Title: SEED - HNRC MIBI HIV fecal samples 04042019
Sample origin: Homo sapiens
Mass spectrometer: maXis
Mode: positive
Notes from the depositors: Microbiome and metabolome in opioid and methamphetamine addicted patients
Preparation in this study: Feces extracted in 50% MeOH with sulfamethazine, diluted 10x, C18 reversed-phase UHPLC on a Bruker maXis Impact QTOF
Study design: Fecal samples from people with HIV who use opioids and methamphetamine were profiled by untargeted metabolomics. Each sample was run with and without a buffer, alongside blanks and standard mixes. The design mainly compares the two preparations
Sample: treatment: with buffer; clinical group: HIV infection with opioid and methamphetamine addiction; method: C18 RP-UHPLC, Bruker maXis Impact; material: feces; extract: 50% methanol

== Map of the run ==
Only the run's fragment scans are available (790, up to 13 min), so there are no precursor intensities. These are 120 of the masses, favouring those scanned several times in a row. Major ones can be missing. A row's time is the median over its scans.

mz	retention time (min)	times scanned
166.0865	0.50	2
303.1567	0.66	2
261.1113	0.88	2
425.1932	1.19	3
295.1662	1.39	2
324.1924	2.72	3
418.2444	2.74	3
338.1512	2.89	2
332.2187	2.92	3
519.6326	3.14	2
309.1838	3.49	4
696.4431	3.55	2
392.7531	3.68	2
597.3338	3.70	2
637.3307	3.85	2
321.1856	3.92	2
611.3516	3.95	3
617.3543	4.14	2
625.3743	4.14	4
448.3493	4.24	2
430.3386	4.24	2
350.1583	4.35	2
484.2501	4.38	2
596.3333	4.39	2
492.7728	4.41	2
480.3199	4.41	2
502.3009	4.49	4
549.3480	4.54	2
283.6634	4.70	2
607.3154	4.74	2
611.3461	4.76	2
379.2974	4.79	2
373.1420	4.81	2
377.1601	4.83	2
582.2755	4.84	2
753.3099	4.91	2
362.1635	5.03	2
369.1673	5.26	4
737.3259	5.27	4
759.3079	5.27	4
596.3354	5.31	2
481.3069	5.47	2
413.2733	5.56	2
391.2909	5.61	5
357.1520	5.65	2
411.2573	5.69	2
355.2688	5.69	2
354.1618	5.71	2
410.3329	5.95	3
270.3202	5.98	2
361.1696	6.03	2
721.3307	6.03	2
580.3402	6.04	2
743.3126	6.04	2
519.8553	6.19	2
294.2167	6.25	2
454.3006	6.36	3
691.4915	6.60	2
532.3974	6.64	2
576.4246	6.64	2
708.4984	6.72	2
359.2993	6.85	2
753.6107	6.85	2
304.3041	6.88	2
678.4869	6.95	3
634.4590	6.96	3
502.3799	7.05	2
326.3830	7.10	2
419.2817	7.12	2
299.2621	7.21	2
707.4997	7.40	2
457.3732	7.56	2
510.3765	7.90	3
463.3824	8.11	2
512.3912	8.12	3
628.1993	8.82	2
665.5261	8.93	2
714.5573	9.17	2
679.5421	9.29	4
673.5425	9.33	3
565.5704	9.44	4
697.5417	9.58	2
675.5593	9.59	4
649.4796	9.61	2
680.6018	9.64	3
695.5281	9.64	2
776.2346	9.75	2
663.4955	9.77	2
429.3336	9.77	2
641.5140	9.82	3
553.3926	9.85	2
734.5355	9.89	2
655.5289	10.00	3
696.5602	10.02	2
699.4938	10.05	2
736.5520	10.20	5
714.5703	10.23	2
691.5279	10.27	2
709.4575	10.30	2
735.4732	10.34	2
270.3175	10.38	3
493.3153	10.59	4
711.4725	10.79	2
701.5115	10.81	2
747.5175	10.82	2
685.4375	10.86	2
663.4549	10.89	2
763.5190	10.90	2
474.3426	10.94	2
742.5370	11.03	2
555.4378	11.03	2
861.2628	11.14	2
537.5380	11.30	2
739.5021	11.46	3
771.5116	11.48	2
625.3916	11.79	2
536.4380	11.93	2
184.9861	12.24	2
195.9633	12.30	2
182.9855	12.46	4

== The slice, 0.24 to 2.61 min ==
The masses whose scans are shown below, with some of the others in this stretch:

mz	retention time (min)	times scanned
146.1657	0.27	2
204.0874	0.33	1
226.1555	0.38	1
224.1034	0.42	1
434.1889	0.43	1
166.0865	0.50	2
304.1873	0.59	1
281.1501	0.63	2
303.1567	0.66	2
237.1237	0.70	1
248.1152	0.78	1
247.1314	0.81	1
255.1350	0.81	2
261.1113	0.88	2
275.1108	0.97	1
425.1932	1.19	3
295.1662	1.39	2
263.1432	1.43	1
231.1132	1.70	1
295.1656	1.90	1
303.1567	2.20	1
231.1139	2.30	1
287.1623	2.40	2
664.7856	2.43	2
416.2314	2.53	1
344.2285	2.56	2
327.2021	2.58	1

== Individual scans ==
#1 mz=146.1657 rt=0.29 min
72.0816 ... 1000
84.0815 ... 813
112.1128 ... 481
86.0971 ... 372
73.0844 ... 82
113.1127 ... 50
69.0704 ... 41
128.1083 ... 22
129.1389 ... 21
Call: Neutral formula C7H19N3 ([M+H]+); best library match spermidine, SMILES NCCCCNCCCN.
Annotated peaks:
m/z 72.0816 C4H10N+ from *CCCCN
m/z 129.1389 C7H17N2+ loss of NH3

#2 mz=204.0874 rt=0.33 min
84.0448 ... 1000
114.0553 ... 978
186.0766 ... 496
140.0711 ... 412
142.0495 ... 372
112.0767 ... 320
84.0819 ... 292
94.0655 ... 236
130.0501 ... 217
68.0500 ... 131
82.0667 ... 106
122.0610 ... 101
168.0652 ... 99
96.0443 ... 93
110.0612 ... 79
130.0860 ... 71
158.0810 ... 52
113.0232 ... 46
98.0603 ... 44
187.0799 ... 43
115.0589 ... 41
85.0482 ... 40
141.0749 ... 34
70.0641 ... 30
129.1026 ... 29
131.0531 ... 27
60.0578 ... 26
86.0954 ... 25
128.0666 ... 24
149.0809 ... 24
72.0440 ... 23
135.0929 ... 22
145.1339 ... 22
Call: The ion is C8H14NO5+. Confidence 1.00.
Annotated peaks:
m/z 68.0500 C4H6N+ loss of C4H8O5
m/z 82.0667 C5H8N+ loss of C3H6O5
m/z 84.0448 C4H6NO+ loss of C4H8O4
m/z 84.0819 C5H10N+ loss of C3H4O5
m/z 94.0655 C6H8N+ loss of C2H6O5
m/z 96.0443 C5H6NO+ loss of C3H8O4
m/z 98.0603 C5H8NO+ loss of C3H6O4
m/z 110.0612 C6H8NO+ loss of C2H6O4
m/z 112.0767 C6H10NO+ loss of C2H4O4
m/z 113.0232 C5H5O3+ loss of C3H9NO2
m/z 114.0553 C5H8NO2+ loss of C3H6O3
m/z 122.0610 C7H8NO+
m/z 130.0501 C5H8NO3+ loss of C3H6O2
m/z 130.0860 C6H12NO2+ loss of C2H2O3
m/z 140.0711 C7H10NO2+ loss of CH2O2 + H2O
m/z 142.0495 C6H8NO3+ loss of C2H6O2
m/z 158.0810 C7H12NO3+ loss of CH2O2
m/z 168.0652 C8H10NO3+ loss of 2 H2O
m/z 186.0766 C8H12NO4+ loss of H2O

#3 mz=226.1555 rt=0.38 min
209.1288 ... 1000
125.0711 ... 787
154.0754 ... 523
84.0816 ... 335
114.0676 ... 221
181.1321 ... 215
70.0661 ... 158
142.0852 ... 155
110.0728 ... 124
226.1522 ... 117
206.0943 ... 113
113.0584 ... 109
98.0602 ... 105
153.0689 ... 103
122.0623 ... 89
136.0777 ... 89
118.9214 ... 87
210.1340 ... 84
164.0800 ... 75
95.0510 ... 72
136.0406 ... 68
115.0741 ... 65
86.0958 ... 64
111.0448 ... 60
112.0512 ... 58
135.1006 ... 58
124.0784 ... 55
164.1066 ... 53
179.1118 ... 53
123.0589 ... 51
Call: Ion C11H20N3O2+, likely [M+H]+ of C11H19N3O2; structure open. Confidence 0.78.
Annotated peaks:
m/z 70.0661 C4H8N+ loss of C7H12N2O2
m/z 84.0816 C5H10N+ loss of C6H10N2O2
m/z 86.0958 C5H12N+ loss of C6H8N2O2
m/z 95.0510 C6H7O+ loss of C5H13N3O
m/z 98.0602 C5H8NO+ loss of C6H12N2O
m/z 110.0728 C5H8N3+ loss of C6H12O2
m/z 111.0448 C6H7O2+ loss of C5H13N3
m/z 112.0512 C4H6N3O+ loss of C7H14O
m/z 114.0676 C4H8N3O+ loss of C7H12O
m/z 125.0711 C6H9N2O+ loss of C5H11NO
m/z 136.0777 C8H10NO+ loss of C3H10N2O
m/z 164.1066 C10H14NO+ loss of CH6N2O
m/z 209.1288 C11H17N2O2+ loss of NH3

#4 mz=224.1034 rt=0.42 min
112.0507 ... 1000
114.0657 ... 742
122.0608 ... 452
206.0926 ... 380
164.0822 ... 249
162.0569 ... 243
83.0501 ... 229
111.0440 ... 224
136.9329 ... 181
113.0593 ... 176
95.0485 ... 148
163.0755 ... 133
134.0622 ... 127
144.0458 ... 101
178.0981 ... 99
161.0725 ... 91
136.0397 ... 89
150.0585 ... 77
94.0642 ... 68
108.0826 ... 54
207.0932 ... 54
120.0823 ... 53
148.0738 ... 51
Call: Ion C10H14N3O3+, likely [M+H]+ of C10H13N3O3; structure open. Confidence 0.74.
Possible structures for C10H13N3O3 [M+H]+ (probability):
CN1C(N)=NC(=O)C1Cc1ccc(CO)o1 (in silico) (11%)
not listed (89%)
Annotated peaks:
m/z 83.0501 C5H7O+ loss of C5H7N3O2
m/z 94.0642 C6H8N+ loss of C4H6N2O3
m/z 108.0826 C7H10N+ loss of C3H4N2O3
m/z 111.0440 C6H7O2+ loss of C4H7N3O
m/z 112.0507 C4H6N3O+ loss of C6H8O2
m/z 113.0593 C6H9O2+ loss of C4H5N3O
m/z 114.0657 C4H8N3O+ loss of C6H6O2
m/z 120.0823 C8H10N+ loss of C2H4N2O3
m/z 122.0608 C7H8NO+ loss of C3H6N2O2
m/z 136.0397 C7H6NO2+ loss of C3H8N2O
m/z 144.0458 C9H6NO+
m/z 148.0738 C4H10N3O3+ loss of C6H4
m/z 161.0725 C9H9N2O+ loss of CH5NO2
m/z 162.0569 C9H8NO2+ loss of CH6N2O
m/z 164.0822 C8H10N3O+ loss of C2H4O2
m/z 178.0981 C9H12N3O+ loss of CH2O2
m/z 206.0926 C10H12N3O2+ loss of H2O

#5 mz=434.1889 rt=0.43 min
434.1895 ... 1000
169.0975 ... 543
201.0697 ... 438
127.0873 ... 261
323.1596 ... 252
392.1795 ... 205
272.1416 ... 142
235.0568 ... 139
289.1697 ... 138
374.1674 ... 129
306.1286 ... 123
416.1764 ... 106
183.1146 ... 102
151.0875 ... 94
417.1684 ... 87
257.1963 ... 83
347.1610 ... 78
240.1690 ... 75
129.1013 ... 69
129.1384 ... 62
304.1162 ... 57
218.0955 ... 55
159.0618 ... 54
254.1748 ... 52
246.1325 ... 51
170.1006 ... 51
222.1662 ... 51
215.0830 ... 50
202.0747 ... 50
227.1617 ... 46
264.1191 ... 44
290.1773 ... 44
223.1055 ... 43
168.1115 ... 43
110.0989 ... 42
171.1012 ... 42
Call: Ion C17H32N5O4S2+, likely [M+H]+ of C17H31N5O4S2; structure open. This scan alone may not settle the call. Confidence 0.81.
Annotated peaks:
m/z 127.0873 C6H11N2O+
m/z 129.1384 C7H17N2+
m/z 151.0875 C8H11N2O+
m/z 169.0975 C8H13N2O2+
m/z 183.1146 C9H15N2O2+
m/z 218.0955 C8H16N3O2S+
m/z 222.1662 C9H24N3OS+
m/z 223.1055 C7H19N4S2+
m/z 240.1690 C7H22N5O4+ loss of C10H10S2
m/z 246.1325 C15H20NS+
m/z 304.1162 C12H22N3O2S2+ loss of C5H10N2O2
m/z 306.1286 C15H20N3O2S+
m/z 323.1596 C12H27N4O2S2+ loss of C5H5NO2
m/z 347.1610 C14H27N4O2S2+ loss of C3H5NO2
m/z 374.1674 C15H28N5O2S2+ loss of C2H4O2
m/z 392.1795 C15H30N5O3S2+ loss of C2H2O
m/z 434.1895 C17H32N5O4S2+ precursor

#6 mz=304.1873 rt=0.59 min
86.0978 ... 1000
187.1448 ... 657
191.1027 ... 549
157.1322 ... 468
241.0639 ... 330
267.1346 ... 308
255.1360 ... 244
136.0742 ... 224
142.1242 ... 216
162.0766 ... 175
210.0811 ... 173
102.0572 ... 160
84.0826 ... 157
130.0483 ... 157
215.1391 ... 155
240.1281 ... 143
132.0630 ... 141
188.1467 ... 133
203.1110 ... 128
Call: Tentatively Ser-Val-Val, CC(C)C(NC(=O)C(NC(=O)C(N)CO)C(C)C)C(=O)O or a related isomer (C13H25N3O5, [M+H]+). This scan alone may not settle the call. Confidence 0.57.
Annotated peaks:
m/z 84.0826 C5H10N+
m/z 86.0978 C5H12N+
m/z 142.1242 C8H16NO+ loss of C5H10N2O4
m/z 162.0766 C6H12NO4+ loss of C7H14N2O
m/z 187.1448 C9H19N2O2+ loss of C4H7NO3
m/z 191.1027 C7H15N2O4+ loss of C6H11NO
m/z 215.1391 C10H19N2O3+ loss of C3H7NO2
m/z 255.1360 C12H19N2O4+

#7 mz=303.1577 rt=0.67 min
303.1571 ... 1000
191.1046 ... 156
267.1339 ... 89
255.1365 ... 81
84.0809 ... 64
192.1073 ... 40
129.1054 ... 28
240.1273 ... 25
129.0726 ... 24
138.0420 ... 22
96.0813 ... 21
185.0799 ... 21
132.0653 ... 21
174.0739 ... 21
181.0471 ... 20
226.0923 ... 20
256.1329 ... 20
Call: [M+H]+ of C14H18N6O2; best candidate, uncertain: Nc1nc(NC2CC2)c2ncn(C=C3CC3(CO)CO)c2n1. This scan alone may not settle the call. Confidence 0.52.
Possible structures for C14H18N6O2 [M+H]+ (probability):
Nc1nc(NC2CC2)c2ncn(C=C3CC3(CO)CO)c2n1 (52%)
Nc1nc(NC2CC2)c2ncn(C3C=CC(CO)C3O)c2n1 (4%)
not listed (44%)
Annotated peaks:
m/z 84.0809 C5H10N+
m/z 96.0813 C6H10N+
m/z 191.1046 C8H11N6+ loss of C6H8O2
m/z 240.1273 C13H14N5+ loss of CH5NO2
m/z 255.1365 C13H15N6+ loss of CH4O2
m/z 303.1571 C14H19N6O2+ precursor

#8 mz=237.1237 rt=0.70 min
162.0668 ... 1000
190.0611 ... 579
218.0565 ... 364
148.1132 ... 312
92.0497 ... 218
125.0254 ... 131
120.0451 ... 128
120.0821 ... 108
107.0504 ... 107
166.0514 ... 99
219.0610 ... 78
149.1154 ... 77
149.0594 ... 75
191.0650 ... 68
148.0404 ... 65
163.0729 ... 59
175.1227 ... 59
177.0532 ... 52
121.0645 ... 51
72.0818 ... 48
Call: Ion formula probably C12H17N2O3+. This scan alone may not settle the call.

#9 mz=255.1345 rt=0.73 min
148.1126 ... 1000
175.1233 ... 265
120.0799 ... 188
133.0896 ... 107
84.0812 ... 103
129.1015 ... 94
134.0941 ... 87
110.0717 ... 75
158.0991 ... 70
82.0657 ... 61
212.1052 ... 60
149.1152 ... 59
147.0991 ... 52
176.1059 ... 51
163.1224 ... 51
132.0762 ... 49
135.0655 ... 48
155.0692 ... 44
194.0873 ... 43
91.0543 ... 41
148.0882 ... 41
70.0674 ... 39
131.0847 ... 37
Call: Ion C12H19N2O4+, likely [M+H]+ of C12H18N2O4; structure open. Confidence 0.88.
Annotated peaks:
m/z 82.0657 C5H8N+ loss of C7H11NO4
m/z 84.0812 C5H10N+ loss of C7H9NO4
m/z 91.0543 C7H7+ loss of C5H12N2O4
m/z 120.0799 C8H10N+ loss of C4H9NO4
m/z 129.1015 C6H13N2O+ loss of C6H6O3
m/z 135.0655 C5H11O4+ loss of C7H8N2
m/z 148.1126 C10H14N+ loss of C2H5NO4
m/z 163.1224 C10H15N2+ loss of C2H4O4
m/z 175.1233 C11H15N2+ loss of CH4O4

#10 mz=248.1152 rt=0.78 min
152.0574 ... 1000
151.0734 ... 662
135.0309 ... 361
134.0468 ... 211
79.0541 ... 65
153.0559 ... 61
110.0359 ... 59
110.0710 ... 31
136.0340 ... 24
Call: Ion C11H14N5O2+, likely [M+H]+ of C11H13N5O2; structure open. Confidence 0.99. Likely class: Imidazopyrimidines.
Annotated peaks:
m/z 79.0541 C6H7+ loss of C5H7N5O2
m/z 110.0359 C4H4N3O+ loss of C7H10N2O
m/z 134.0468 C5H4N5+ loss of C6H10O2
m/z 135.0309 C5H3N4O+ loss of C6H11NO
m/z 152.0574 C5H6N5O+ loss of C6H8O

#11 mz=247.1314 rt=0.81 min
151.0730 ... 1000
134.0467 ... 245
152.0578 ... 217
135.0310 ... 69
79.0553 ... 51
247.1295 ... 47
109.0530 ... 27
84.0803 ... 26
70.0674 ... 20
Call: [M+H]+ of C11H14N6O; best candidate, uncertain: Nc1nc(N)c2ncn(C3C=CC(CO)C3)c2n1. Confidence 0.61.
Possible structures for C11H14N6O [M+H]+ (probability):
Nc1nc(N)c2ncn(C3C=CC(CO)C3)c2n1 (61%)
C=C1C(CO)C1Cn1cnc2c(N)nc(N)nc21 (5%)
cyclopent-2-en-1-yl-(2,6-diaminopurin-9-yl)methanol, Nc1nc(N)c2ncn(C(O)C3C=CCC3)c2n1 (3%)
not listed (31%)
Annotated peaks:
m/z 79.0553 C6H7+ loss of C5H8N6O
m/z 134.0467 C5H4N5+ loss of C6H11NO
m/z 135.0310 C5H3N4O+ loss of C6H12N2
m/z 152.0578 C5H6N5O+ loss of C6H9N
m/z 247.1295 C11H15N6O+ precursor

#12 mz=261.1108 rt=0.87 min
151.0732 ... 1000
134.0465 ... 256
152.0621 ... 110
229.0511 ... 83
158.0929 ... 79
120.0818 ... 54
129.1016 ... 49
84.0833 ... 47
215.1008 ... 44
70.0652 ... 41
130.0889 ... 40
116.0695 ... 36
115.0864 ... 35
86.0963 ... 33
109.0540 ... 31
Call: Ion C11H13N6O2+, likely [M+H]+ of C11H12N6O2; structure open. Confidence 0.75.
Possible structures for C11H12N6O2 [M+H]+ (probability):
Nc1nc(N)c2ncn(C3C=CC(C(=O)O)C3)c2n1 (in silico) (19%)
not listed (81%)
Annotated peaks:
m/z 70.0652 C4H8N+ loss of C7H5N5O2
m/z 120.0818 C8H10N+ loss of C3H3N5O2
m/z 134.0465 C5H4N5+ loss of C6H9NO2

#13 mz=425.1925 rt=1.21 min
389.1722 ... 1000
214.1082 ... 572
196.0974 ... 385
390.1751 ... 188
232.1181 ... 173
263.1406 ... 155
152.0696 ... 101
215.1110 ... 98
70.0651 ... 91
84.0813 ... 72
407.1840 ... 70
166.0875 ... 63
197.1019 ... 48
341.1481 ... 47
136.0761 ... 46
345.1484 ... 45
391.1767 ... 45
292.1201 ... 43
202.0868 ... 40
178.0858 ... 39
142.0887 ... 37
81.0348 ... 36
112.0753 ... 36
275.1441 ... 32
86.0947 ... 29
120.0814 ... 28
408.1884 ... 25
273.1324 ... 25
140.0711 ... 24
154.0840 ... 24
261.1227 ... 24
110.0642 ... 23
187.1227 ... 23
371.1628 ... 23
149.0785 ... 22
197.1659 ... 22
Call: Ion C20H29N2O8+, likely [M+H]+ of C20H28N2O8; structure open. Confidence 0.97. Likely class: Carboxylic acids and derivatives.
Possible structures for C20H28N2O8 [M+H]+ (probability):
O=C(O)C(Cc1ccccc1)NC(=O)C1CCCN1CC(=O)C(O)C(O)C(O)CO (in silico) (18%)
O=C(O)C(Cc1ccccc1)NC(=O)C1CCCN1CC1(O)OC(CO)C(O)C1O (in silico) (6%)
not listed (76%)
Annotated peaks:
m/z 70.0651 C4H8N+
m/z 84.0813 C5H10N+
m/z 136.0761 C8H10NO+
m/z 166.0875 C9H12NO2+
m/z 196.0974 C10H14NO3+
m/z 214.1082 C10H16NO4+
m/z 232.1181 C10H18NO5+ loss of C10H11NO3
m/z 263.1406 C14H19N2O3+ loss of C6H10O5
m/z 292.1201 C15H18NO5+ loss of C5H11NO3
m/z 345.1484 C18H21N2O5+
m/z 389.1722 C20H25N2O6+ loss of 2 H2O
m/z 407.1840 C20H27N2O7+ loss of H2O

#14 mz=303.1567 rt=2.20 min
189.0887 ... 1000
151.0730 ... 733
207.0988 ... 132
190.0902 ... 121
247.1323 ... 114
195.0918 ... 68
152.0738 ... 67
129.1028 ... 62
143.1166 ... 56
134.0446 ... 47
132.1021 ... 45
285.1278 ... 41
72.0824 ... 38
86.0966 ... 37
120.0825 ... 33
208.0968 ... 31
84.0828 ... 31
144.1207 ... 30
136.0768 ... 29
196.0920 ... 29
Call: Ion C14H19N6O2+, likely [M+H]+ of C14H18N6O2; structure open. Confidence 0.78. Likely class: Nucleoside and nucleotide analogues.
Annotated peaks:
m/z 129.1028 C6H13N2O+ loss of C8H6N4O
m/z 132.1021 C6H14NO2+ loss of C8H5N5
m/z 189.0887 C8H9N6+ loss of C6H10O2
m/z 207.0988 C8H11N6O+ loss of C6H8O
m/z 247.1323 C11H15N6O+ loss of C3H4O

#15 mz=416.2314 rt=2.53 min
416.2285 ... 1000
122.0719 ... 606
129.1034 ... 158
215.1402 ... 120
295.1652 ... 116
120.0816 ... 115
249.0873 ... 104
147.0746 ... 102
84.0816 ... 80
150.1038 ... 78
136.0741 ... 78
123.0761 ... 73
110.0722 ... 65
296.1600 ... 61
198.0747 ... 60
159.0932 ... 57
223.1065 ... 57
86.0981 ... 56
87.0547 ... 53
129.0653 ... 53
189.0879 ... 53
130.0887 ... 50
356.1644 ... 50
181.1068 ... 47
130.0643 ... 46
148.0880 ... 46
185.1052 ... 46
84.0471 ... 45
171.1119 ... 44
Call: Ion formula probably C21H30N5O4+. Confidence 0.59.
Annotated peaks:
m/z 84.0816 C5H10N+
m/z 86.0981 C5H12N+
m/z 87.0547 C3H7N2O+
m/z 110.0722 C5H8N3+
m/z 120.0816 C8H10N+
m/z 122.0719 C6H8N3+
m/z 129.1034 C6H13N2O+
m/z 130.0643 C9H8N+
m/z 148.0880 C8H10N3+
m/z 150.1038 C8H12N3+
m/z 159.0932 C10H11N2+
m/z 185.1052 C7H13N4O2+
m/z 189.0879 C7H13N2O4+
m/z 215.1402 C10H19N2O3+
m/z 249.0873 C12H13N2O4+ loss of C9H17N3
m/z 295.1652 C15H23N2O4+ loss of C6H7N3
m/z 296.1600 C14H22N3O4+ loss of C7H8N2
m/z 356.1644 C19H22N3O4+ loss of C2H8N2
m/z 416.2285 C21H30N5O4+ precursor

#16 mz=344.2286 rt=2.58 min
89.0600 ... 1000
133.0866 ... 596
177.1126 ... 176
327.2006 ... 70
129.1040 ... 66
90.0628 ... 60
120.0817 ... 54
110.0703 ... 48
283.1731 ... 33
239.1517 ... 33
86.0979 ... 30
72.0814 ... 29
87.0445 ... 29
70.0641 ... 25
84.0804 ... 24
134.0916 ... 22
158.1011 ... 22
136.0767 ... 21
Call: [M+NH4]+ of C14H30O8: heptaethylene glycol, OCCOCCOCCOCCOCCOCCOCCO. Confidence 0.94.
Possible structures for C14H30O8 [M+NH4]+ (probability):
heptaethylene glycol, OCCOCCOCCOCCOCCOCCOCCO (94%)
not listed (6%)
Annotated peaks:
m/z 89.0600 C4H9O2+ from *CCOCCO
m/z 133.0866 C6H13O3+ from *CCOCCOCCO
m/z 177.1126 C8H17O4+ from *CCOCCOCCOCCO
m/z 327.2006 C14H31O8+ loss of NH3

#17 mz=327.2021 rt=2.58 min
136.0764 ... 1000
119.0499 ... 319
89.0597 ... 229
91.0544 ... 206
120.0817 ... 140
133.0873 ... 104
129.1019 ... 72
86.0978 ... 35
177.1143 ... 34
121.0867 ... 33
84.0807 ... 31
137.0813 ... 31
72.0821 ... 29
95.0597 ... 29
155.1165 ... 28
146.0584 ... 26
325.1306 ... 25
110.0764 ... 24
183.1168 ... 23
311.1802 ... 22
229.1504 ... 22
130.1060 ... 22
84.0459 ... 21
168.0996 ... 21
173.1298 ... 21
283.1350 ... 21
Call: Appears at about the same time as scan 16, and together they fit one molecule, C14H30O8, as [M+NH4]+ there and [M+H]+ here. Going by this scan only: Small ions: 120.0817 C8H10N+, 89.0597 C4H9O2+.

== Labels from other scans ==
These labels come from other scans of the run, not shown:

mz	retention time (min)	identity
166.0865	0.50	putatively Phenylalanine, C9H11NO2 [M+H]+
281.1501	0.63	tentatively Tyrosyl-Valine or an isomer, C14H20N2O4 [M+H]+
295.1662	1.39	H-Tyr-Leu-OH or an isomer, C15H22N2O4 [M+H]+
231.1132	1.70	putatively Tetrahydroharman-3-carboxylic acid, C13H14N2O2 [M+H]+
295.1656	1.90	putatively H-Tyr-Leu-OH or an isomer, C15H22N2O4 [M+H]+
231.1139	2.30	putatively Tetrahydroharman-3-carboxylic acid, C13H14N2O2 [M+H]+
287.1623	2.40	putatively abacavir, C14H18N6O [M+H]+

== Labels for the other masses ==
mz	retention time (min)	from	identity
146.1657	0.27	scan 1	putatively spermidine, C7H19N3 [M+H]+
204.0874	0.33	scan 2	C8H14NO5+
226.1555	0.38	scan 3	probably C11H19N3O2 [M+H]+
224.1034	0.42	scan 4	probably C10H13N3O3 [M+H]+
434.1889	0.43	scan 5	probably C17H31N5O4S2 [M+H]+
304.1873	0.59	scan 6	tentatively Ser-Val-Val or an isomer, C13H25N3O5 [M+H]+
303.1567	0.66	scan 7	tentatively Nc1nc(NC2CC2)c2ncn(C=C3CC3(CO)CO)c2n1, C14H18N6O2 [M+H]+
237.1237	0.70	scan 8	tentatively C12H17N2O3+
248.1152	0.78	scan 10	probably C11H13N5O2 [M+H]+
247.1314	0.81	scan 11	tentatively Nc1nc(N)c2ncn(C3C=CC(CO)C3)c2n1, C11H14N6O [M+H]+
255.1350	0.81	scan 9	probably C12H18N2O4 [M+H]+
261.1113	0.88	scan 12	probably C11H12N6O2 [M+H]+
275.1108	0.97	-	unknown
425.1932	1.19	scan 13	probably C20H28N2O8 [M+H]+
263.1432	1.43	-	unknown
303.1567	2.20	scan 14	probably C14H18N6O2 [M+H]+
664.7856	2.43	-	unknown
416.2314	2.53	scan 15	tentatively C21H30N5O4+
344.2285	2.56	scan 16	heptaethylene glycol, C14H30O8 [M+NH4]+, usually a lab contaminant
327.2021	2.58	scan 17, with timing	probably [M+H]+ of the molecule that gives 344.2285 (heptaethylene glycol), usually a lab contaminant

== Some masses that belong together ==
- At 2.56 min, 2 masses probably come from one molecule, heptaethylene glycol (C14H30O8), usually a lab contaminant: 344.2285 [M+NH4]+ and 327.2021 [M+H]+.